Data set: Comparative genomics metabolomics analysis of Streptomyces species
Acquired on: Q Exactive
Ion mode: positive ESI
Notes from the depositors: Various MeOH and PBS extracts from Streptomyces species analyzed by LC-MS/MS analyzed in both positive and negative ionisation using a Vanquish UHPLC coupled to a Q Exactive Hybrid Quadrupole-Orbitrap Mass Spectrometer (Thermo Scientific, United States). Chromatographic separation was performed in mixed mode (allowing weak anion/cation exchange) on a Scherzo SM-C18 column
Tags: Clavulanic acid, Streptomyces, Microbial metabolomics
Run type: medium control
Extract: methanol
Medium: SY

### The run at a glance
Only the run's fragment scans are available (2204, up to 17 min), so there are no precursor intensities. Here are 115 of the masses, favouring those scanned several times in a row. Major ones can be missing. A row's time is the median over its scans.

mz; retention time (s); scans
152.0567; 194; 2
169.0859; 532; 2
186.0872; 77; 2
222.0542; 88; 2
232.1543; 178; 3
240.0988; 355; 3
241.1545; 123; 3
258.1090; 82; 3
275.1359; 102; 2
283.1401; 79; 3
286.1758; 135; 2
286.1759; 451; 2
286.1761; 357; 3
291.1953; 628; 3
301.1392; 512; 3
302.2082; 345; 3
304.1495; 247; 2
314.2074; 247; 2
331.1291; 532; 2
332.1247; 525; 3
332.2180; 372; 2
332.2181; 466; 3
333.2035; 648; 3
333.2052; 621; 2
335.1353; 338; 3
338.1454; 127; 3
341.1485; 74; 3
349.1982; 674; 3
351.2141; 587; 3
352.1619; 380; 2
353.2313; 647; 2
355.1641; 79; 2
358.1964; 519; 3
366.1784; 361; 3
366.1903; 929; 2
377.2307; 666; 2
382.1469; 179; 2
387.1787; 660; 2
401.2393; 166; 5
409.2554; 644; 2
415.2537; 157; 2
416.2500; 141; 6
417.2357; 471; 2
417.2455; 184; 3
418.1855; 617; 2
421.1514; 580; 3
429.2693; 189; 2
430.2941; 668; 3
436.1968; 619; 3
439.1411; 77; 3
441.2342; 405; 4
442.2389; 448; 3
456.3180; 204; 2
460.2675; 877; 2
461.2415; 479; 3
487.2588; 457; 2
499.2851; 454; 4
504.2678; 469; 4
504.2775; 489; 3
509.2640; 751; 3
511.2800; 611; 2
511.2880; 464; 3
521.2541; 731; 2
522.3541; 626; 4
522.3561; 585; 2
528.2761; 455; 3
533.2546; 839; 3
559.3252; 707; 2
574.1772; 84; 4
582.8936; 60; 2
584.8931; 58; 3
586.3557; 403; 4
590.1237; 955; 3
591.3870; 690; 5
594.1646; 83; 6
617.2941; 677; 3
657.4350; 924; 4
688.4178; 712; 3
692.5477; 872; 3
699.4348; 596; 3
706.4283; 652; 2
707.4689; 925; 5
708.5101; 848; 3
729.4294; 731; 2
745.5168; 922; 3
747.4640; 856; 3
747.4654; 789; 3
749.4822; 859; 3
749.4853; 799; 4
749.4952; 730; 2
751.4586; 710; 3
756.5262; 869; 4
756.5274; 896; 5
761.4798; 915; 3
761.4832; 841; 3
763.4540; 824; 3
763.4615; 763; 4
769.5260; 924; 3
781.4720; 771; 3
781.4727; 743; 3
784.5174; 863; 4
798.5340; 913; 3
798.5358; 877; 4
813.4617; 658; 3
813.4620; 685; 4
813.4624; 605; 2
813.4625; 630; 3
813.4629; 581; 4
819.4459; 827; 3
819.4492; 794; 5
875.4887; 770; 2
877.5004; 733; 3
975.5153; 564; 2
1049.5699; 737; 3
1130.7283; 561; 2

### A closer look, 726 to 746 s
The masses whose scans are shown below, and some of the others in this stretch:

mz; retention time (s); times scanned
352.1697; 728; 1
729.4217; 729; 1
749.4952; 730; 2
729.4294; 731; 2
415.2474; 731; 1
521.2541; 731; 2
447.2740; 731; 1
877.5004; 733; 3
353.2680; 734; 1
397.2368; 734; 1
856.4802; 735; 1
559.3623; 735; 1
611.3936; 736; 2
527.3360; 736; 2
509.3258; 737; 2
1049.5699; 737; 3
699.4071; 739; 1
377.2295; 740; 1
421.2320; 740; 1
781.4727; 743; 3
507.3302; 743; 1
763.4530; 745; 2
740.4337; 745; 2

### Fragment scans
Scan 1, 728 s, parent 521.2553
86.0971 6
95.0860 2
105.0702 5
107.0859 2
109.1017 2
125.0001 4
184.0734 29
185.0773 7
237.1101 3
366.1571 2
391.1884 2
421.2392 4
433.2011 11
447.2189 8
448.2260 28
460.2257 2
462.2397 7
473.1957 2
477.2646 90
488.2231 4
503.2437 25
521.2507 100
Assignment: Fragments with one fitting formula: 105.0702 C8H9+, 86.0971 C5H12N+. No formula scored well. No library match.

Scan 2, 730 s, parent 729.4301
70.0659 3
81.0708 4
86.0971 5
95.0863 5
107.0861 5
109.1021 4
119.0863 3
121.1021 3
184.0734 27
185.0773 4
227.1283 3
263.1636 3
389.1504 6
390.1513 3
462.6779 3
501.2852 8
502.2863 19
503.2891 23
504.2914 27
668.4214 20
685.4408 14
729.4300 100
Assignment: Precursor loses CO2 to 685.4408. Fragments with one fitting formula: 119.0863 C9H11+, 107.0861 C8H11+, 95.0863 C7H11+, 86.0971 C5H12N+. No formula scored well. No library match.

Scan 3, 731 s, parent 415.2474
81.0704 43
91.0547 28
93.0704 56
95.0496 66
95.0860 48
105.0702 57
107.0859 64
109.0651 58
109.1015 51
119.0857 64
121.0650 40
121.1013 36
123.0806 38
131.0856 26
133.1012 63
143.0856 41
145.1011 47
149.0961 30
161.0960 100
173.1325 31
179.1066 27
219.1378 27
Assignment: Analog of Atranone B (COC1=C(C(C)C)C2CC=C(C)C3OC(C)(O)C4C(=O)OC(=C(C)CCC2(C)OC1=O)C34); mass difference -31.9898, -O2. (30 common, 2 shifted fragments) Likely C25H34O5, observed as [M+H]+. The formula is firmer than the structure.
Assigned peaks:
  81.0704 C6H9+
  91.0547 C7H7+
  93.0704 C7H9+
  95.0496 C6H7O+
  95.0860 C7H11+
  105.0702 C8H9+
  107.0859 C8H11+
  109.0651 C7H9O+
  109.1015 C8H13+
  119.0857 C9H11+
  121.0650 C8H9O+
  121.1013 C9H13+
  123.0806 C8H11O+
  131.0856 C10H11+
  133.1012 C10H13+
  143.0856 C11H11+
  145.1011 C11H13+
  149.0961 C10H13O+
  161.0960 C11H13O+

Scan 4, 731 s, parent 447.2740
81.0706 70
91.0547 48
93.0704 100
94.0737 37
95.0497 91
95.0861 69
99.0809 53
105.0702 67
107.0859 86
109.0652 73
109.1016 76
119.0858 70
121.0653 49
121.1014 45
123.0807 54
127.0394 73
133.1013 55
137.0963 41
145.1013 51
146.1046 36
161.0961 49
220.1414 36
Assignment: Ion formula probably C26H39O6+. (p = 0.86).
Assigned peaks:
  81.0706 C6H9+
  91.0547 C7H7+
  93.0704 C7H9+
  95.0497 C6H7O+
  95.0861 C7H11+
  99.0809 C6H11O+
  105.0702 C8H9+
  107.0859 C8H11+
  109.0652 C7H9O+
  109.1016 C8H13+
  119.0858 C9H11+
  121.0653 C8H9O+
  121.1014 C9H13+
  123.0807 C8H11O+
  127.0394 C6H7O3+
  133.1013 C10H13+
  137.0963 C9H13O+
  145.1013 C11H13+
  161.0961 C11H13O+

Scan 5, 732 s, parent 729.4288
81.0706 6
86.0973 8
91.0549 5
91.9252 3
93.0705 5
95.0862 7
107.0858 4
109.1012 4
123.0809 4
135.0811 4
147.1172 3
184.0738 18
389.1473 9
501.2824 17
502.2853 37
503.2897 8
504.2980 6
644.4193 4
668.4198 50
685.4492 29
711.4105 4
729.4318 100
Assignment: Fragments with one fitting formula: 147.1172 C11H15+, 135.0811 C9H11O+, 123.0809 C8H11O+, 109.1012 C8H13+, 107.0858 C8H11+, 95.0862 C7H11+, 93.0705 C7H9+, 91.0549 C7H7+, 81.0706 C6H9+. No formula scored well. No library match.

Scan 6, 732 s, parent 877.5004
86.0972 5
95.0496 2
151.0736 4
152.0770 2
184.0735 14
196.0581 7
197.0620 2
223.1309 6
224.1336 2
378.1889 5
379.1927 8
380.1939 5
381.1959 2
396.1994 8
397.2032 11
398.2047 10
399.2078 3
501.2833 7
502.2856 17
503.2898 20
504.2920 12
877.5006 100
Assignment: Fragments with one fitting formula: 95.0496 C6H7O+, 86.0972 C5H12N+. No formula scored well. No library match.

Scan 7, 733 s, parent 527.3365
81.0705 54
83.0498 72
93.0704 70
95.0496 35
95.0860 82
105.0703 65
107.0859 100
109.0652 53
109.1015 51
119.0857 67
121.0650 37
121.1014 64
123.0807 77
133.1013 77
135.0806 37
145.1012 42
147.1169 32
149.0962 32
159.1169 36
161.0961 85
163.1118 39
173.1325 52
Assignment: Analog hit: Cucurbitacin IIb | CC(C)(O)CCC(=O)C(C)(O)C1C(O)CC2(C)C3CC=C4C(CC(O)C(O)C4(C)C)C3(C)C(=O)CC12C | [M+H-2H2O]+ | delta +42.0106 | +C2H2O. (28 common, 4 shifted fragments) That gives C32H47O6+. The formula is firmer than the structure.
Assigned peaks:
  81.0705 C6H9+
  83.0498 C5H7O+
  93.0704 C7H9+
  95.0496 C6H7O+
  95.0860 C7H11+
  105.0703 C8H9+
  107.0859 C8H11+
  109.0652 C7H9O+
  109.1015 C8H13+
  119.0857 C9H11+
  121.0650 C8H9O+
  121.1014 C9H13+
  123.0807 C8H11O+
  133.1013 C10H13+
  135.0806 C9H11O+
  145.1012 C11H13+
  147.1169 C11H15+
  149.0962 C10H13O+
  159.1169 C12H15+
  161.0961 C11H13O+
  163.1118 C11H15O+
  173.1325 C13H17+

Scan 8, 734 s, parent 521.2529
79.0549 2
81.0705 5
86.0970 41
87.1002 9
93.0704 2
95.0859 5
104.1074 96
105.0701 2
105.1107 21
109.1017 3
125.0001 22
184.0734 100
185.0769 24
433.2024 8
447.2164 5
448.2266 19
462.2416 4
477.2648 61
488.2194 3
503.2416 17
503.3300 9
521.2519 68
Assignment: Precursor loses CO2 to 477.2648. Fragments with one fitting formula: 104.1074 C5H14NO+, 86.0970 C5H12N+, 81.0705 C6H9+. Possible markers: 104.1074 (choline). No formula scored well. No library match.

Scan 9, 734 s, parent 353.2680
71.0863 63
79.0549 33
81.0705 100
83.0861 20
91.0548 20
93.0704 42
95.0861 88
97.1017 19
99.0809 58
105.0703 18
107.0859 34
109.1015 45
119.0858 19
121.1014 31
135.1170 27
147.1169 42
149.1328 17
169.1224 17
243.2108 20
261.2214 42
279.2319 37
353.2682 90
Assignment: A weak lead: MG 18:2;O, C21H38O5, [M+H-H2O]+. (p = 0.54).
Assigned peaks:
  71.0863 C5H11+
  79.0549 C6H7+
  81.0705 C6H9+
  83.0861 C6H11+
  91.0548 C7H7+
  93.0704 C7H9+
  95.0861 C7H11+
  97.1017 C7H13+
  99.0809 C6H11O+
  105.0703 C8H9+
  107.0859 C8H11+
  109.1015 C8H13+
  119.0858 C9H11+
  121.1014 C9H13+
  135.1170 C10H15+
  147.1169 C11H15+
  149.1328 C11H17+
  169.1224 C10H17O2+
  243.2108 C18H27+
  261.2214 C18H29O+
  279.2319 C18H31O2+
  353.2682 precursor

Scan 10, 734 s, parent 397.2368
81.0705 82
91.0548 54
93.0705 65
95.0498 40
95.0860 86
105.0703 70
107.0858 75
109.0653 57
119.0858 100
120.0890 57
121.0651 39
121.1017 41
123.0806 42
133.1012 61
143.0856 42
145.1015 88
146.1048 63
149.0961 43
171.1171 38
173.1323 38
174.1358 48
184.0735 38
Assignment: Fragments with one fitting formula: 173.1323 C13H17+, 171.1171 C13H15+, 149.0961 C10H13O+, 145.1015 C11H13+, 143.0856 C11H11+, 133.1012 C10H13+, 123.0806 C8H11O+, 121.1017 C9H13+, 121.0651 C8H9O+, 119.0858 C9H11+, 109.0653 C7H9O+, 107.0858 C8H11+, 105.0703 C8H9+, 95.0860 C7H11+, 95.0498 C6H7O+, 93.0705 C7H9+, 91.0548 C7H7+, 81.0705 C6H9+. Possible markers: 91.0548 (benzyl or tropylium). No formula scored well. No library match.

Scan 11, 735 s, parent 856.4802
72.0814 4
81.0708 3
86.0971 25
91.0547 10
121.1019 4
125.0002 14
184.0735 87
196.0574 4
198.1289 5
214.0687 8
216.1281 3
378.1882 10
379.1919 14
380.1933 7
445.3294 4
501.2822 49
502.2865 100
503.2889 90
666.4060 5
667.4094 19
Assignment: Fragments with one fitting formula: 91.0547 C7H7+, 86.0971 C5H12N+. No formula scored well. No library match.

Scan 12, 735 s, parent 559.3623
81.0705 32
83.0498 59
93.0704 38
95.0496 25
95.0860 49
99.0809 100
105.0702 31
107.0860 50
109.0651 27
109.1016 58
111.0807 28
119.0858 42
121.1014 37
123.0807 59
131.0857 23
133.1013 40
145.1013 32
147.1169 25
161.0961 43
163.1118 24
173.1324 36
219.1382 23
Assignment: Ion formula probably C33H51O7+. (p = 0.90).
Assigned peaks:
  81.0705 C6H9+
  83.0498 C5H7O+
  93.0704 C7H9+
  95.0496 C6H7O+
  95.0860 C7H11+
  99.0809 C6H11O+
  105.0702 C8H9+
  107.0860 C8H11+
  109.0651 C7H9O+
  109.1016 C8H13+
  111.0807 C7H11O+
  119.0858 C9H11+
  121.1014 C9H13+
  123.0807 C8H11O+
  131.0857 C10H11+
  133.1013 C10H13+
  145.1013 C11H13+
  147.1169 C11H15+
  161.0961 C11H13O+
  163.1118 C11H15O+
  173.1324 C13H17+
  219.1382 C14H19O2+

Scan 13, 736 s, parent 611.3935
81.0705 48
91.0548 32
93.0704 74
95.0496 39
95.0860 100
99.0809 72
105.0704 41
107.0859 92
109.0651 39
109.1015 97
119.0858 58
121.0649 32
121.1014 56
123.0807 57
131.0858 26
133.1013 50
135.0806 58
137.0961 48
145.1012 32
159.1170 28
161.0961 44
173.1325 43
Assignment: Candidate ion formulas, none certain: C37H55O7+ 0.81. The first would be C37H54O7 as [M+H]+. Under C37H55O7+: fragment formulas: 173.1325 C13H17+, 161.0961 C11H13O+, 159.1170 C12H15+, 145.1012 C11H13+, 137.0961 C9H13O+, 135.0806 C9H11O+, 133.1013 C10H13+, 131.0858 C10H11+, 123.0807 C8H11O+, 121.1014 C9H13+, 121.0649 C8H9O+, 119.0858 C9H11+, 109.1015 C8H13+, 109.0651 C7H9O+, 107.0859 C8H11+, 105.0704 C8H9+, 99.0809 C6H11O+, 95.0860 C7H11+, 95.0496 C6H7O+, 93.0704 C7H9+, 91.0548 C7H7+, 81.0705 C6H9+. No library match.

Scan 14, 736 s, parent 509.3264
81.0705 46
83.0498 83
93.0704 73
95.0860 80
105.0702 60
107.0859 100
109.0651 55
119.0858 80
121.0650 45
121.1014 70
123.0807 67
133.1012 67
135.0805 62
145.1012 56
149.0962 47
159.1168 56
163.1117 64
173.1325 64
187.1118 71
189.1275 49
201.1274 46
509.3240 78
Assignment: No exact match. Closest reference: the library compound, C#CCOC(=O)C1(C)CCC2(C)CCC3(C)C(=C2C1)CC(=O)C1C2(C)CCC(OC(C)=O)C(C)(C)C2CCC13C ([M+H]+ 551.3731), shifted by -42.0470 (-C3H6). 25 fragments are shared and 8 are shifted. Ion C32H45O5+, neutral C32H44O5. The link is tentative.
Assigned peaks:
  81.0705 C6H9+
  83.0498 C5H7O+
  93.0704 C7H9+
  95.0860 C7H11+
  105.0702 C8H9+
  107.0859 C8H11+
  109.0651 C7H9O+
  119.0858 C9H11+
  121.0650 C8H9O+
  121.1014 C9H13+
  123.0807 C8H11O+
  133.1012 C10H13+
  135.0805 C9H11O+
  145.1012 C11H13+
  149.0962 C10H13O+
  159.1168 C12H15+
  173.1325 C13H17+
  509.3240 precursor

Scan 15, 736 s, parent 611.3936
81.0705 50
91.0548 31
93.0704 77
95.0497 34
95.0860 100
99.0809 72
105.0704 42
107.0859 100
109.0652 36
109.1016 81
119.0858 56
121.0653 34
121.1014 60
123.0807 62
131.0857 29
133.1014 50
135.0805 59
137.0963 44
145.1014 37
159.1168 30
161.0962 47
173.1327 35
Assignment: Candidate ion formulas, none certain: C37H55O7+ 0.81. The first would be C37H54O7 as [M+H]+. Under C37H55O7+: fragments: 173.1327 C13H17+, 161.0962 C11H13O+, 159.1168 C12H15+, 145.1014 C11H13+, 137.0963 C9H13O+, 135.0805 C9H11O+, 133.1014 C10H13+, 131.0857 C10H11+, 123.0807 C8H11O+, 121.1014 C9H13+, 121.0653 C8H9O+, 119.0858 C9H11+, 109.1016 C8H13+, 109.0652 C7H9O+, 107.0859 C8H11+, 105.0704 C8H9+, 99.0809 C6H11O+, 95.0860 C7H11+, 95.0497 C6H7O+, 93.0704 C7H9+, 91.0548 C7H7+, 81.0705 C6H9+. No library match.

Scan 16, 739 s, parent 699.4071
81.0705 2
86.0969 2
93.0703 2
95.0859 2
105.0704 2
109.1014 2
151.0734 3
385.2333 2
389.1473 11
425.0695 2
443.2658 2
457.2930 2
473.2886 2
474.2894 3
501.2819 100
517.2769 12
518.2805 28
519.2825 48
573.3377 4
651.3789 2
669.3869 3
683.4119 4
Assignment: Ion C38H60NaO10+, likely [M+Na]+ of C38H60O10; structure open. (p = 0.85).
Assigned peaks:
  501.2819 C27H42NaO7+
  517.2769 C27H42NaO8+

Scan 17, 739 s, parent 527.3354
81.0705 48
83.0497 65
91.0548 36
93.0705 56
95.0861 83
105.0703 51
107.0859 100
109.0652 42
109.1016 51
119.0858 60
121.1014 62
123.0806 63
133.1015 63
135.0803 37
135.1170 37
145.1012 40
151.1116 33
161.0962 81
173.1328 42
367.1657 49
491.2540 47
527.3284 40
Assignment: Ion formula probably C32H47O6+. (p = 0.82).
Assigned peaks:
  81.0705 C6H9+
  83.0497 C5H7O+
  91.0548 C7H7+
  93.0705 C7H9+
  95.0861 C7H11+
  105.0703 C8H9+
  107.0859 C8H11+
  109.0652 C7H9O+
  109.1016 C8H13+
  119.0858 C9H11+
  121.1014 C9H13+
  123.0806 C8H11O+
  133.1015 C10H13+
  135.0803 C9H11O+
  135.1170 C10H15+
  145.1012 C11H13+
  151.1116 C10H15O+
  161.0962 C11H13O+
  173.1328 C13H17+

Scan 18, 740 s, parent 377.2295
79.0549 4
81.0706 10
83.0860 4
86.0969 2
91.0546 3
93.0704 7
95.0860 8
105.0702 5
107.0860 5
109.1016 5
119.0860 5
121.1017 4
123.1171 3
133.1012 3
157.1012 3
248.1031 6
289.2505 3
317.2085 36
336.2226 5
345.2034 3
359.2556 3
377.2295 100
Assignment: Ion C20H34NaO5+, likely [M+Na]+ of C20H34O5; structure open. (p = 0.95).
Assigned peaks:
  79.0549 C6H7+
  81.0706 C6H9+
  83.0860 C6H11+
  91.0546 C7H7+
  93.0704 C7H9+
  95.0860 C7H11+
  105.0702 C8H9+
  107.0860 C8H11+
  109.1016 C8H13+
  119.0860 C9H11+
  121.1017 C9H13+
  123.1171 C9H15+
  133.1012 C10H13+
  157.1012 C12H13+
  248.1031 C12H17NaO4+•
  289.2505 C18H34NaO+
  317.2085 C18H30NaO3+
  345.2034 C19H30NaO4+
  377.2295 precursor

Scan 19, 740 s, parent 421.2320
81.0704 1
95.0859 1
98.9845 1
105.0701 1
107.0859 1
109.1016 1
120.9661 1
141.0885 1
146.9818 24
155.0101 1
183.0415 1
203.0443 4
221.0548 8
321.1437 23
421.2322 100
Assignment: Ion C18H39NaO7P+, likely [M+Na]+ of C18H39O7P; structure open. (p = 1.00). Class: Organic phosphoric acids and derivatives.
Ranked candidates for C18H39O7P [M+Na]+:
  Tri(butoxyethyl)phosphate, CCCCOCCOP(=O)(OCCOCCCC)OCCOCCCC, p=0.17
  none of these, p=0.83
Assigned peaks:
  141.0885 C6H14NaO2+
  146.9818 C2H5NaO4P+
  203.0443 C6H13NaO4P+
  221.0548 C6H15NaO5P+
  321.1437 C12H27NaO6P+
  421.2322 precursor

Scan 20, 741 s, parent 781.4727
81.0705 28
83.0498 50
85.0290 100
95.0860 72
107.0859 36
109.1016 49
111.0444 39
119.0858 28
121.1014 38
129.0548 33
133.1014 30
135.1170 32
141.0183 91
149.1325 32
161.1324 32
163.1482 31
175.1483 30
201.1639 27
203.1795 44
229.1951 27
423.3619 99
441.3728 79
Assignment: Ion C42H69O13+, likely [M+H]+ of C42H68O13; structure open. (p = 0.91).
Assigned peaks:
  81.0705 C6H9+
  83.0498 C5H7O+
  85.0290 C4H5O2+
  95.0860 C7H11+
  107.0859 C8H11+
  109.1016 C8H13+
  111.0444 C6H7O2+
  119.0858 C9H11+
  121.1014 C9H13+
  129.0548 C6H9O3+
  133.1014 C10H13+
  135.1170 C10H15+
  141.0183 C6H5O4+
  149.1325 C11H17+
  161.1324 C12H17+
  163.1482 C12H19+
  175.1483 C13H19+
  201.1639 C15H21+
  203.1795 C15H23+
  229.1951 C17H25+
  423.3619 C30H47O+
  441.3728 C30H49O2+

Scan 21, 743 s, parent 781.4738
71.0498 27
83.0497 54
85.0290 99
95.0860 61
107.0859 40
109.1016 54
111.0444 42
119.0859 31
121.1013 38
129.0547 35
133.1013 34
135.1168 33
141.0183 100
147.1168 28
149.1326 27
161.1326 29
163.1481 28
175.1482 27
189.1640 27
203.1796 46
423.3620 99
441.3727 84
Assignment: Ion C42H69O13+, likely [M+H]+ of C42H68O13; structure open. (p = 0.91).
Assigned peaks:
  71.0498 C4H7O+
  83.0497 C5H7O+
  85.0290 C4H5O2+
  95.0860 C7H11+
  107.0859 C8H11+
  109.1016 C8H13+
  111.0444 C6H7O2+
  119.0859 C9H11+
  121.1013 C9H13+
  129.0547 C6H9O3+
  133.1013 C10H13+
  135.1168 C10H15+
  141.0183 C6H5O4+
  147.1168 C11H15+
  149.1326 C11H17+
  161.1326 C12H17+
  163.1481 C12H19+
  175.1482 C13H19+
  189.1640 C14H21+
  203.1796 C15H23+
  423.3620 C30H47O+
  441.3727 C30H49O2+

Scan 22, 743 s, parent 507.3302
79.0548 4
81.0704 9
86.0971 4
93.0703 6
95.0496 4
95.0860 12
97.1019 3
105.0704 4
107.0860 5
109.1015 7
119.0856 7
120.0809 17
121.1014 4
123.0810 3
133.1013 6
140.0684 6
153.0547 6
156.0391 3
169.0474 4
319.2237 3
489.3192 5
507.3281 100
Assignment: Fragments with one fitting formula: 153.0547 C8H9O3+, 133.1013 C10H13+, 123.0810 C8H11O+, 121.1014 C9H13+, 120.0809 C8H10N+, 119.0856 C9H11+, 109.1015 C8H13+, 107.0860 C8H11+, 105.0704 C8H9+, 97.1019 C7H13+, 95.0860 C7H11+, 95.0496 C6H7O+, 93.0703 C7H9+, 86.0971 C5H12N+, 81.0704 C6H9+, 79.0548 C6H7+. Possible markers: 120.0809 (phenylalanine immonium), 86.0971 (leucine or isoleucine immonium). No formula scored well. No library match.

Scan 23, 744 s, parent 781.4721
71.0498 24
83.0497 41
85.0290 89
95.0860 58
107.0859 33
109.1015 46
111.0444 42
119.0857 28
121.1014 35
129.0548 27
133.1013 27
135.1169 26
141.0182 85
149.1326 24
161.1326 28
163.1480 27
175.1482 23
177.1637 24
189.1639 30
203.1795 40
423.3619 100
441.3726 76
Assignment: Ion C42H69O13+, likely [M+H]+ of C42H68O13; structure open. (p = 0.91).
Assigned peaks:
  71.0498 C4H7O+
  83.0497 C5H7O+
  85.0290 C4H5O2+
  95.0860 C7H11+
  107.0859 C8H11+
  109.1015 C8H13+
  111.0444 C6H7O2+
  119.0857 C9H11+
  121.1014 C9H13+
  129.0548 C6H9O3+
  133.1013 C10H13+
  135.1169 C10H15+
  141.0182 C6H5O4+
  149.1326 C11H17+
  161.1326 C12H17+
  163.1480 C12H19+
  175.1482 C13H19+
  177.1637 C13H21+
  189.1639 C14H21+
  203.1795 C15H23+
  423.3619 C30H47O+
  441.3726 C30H49O2+

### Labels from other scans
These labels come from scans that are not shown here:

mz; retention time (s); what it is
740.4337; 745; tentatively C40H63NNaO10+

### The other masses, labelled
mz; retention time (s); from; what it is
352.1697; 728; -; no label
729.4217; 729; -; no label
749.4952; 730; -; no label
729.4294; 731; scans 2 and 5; no label
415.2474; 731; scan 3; probably C25H34O5 [M+H]+
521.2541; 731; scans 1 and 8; no label
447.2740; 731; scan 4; tentatively C26H39O6+
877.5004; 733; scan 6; no label
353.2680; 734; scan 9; tentatively MG 18:2;O, C21H38O5 [M+H-H2O]+
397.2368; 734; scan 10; no label
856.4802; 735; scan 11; no label
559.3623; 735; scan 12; tentatively C33H51O7+
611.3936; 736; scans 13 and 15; no label
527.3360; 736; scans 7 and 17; C32H47O6+
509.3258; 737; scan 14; probably C32H44O5 [M+H]+
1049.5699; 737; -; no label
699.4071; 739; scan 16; probably C38H60O10 [M+Na]+
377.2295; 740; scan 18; probably C20H34O5 [M+Na]+
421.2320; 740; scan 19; probably C18H39O7P [M+Na]+
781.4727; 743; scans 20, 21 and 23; probably C42H68O13 [M+H]+
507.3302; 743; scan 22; no label
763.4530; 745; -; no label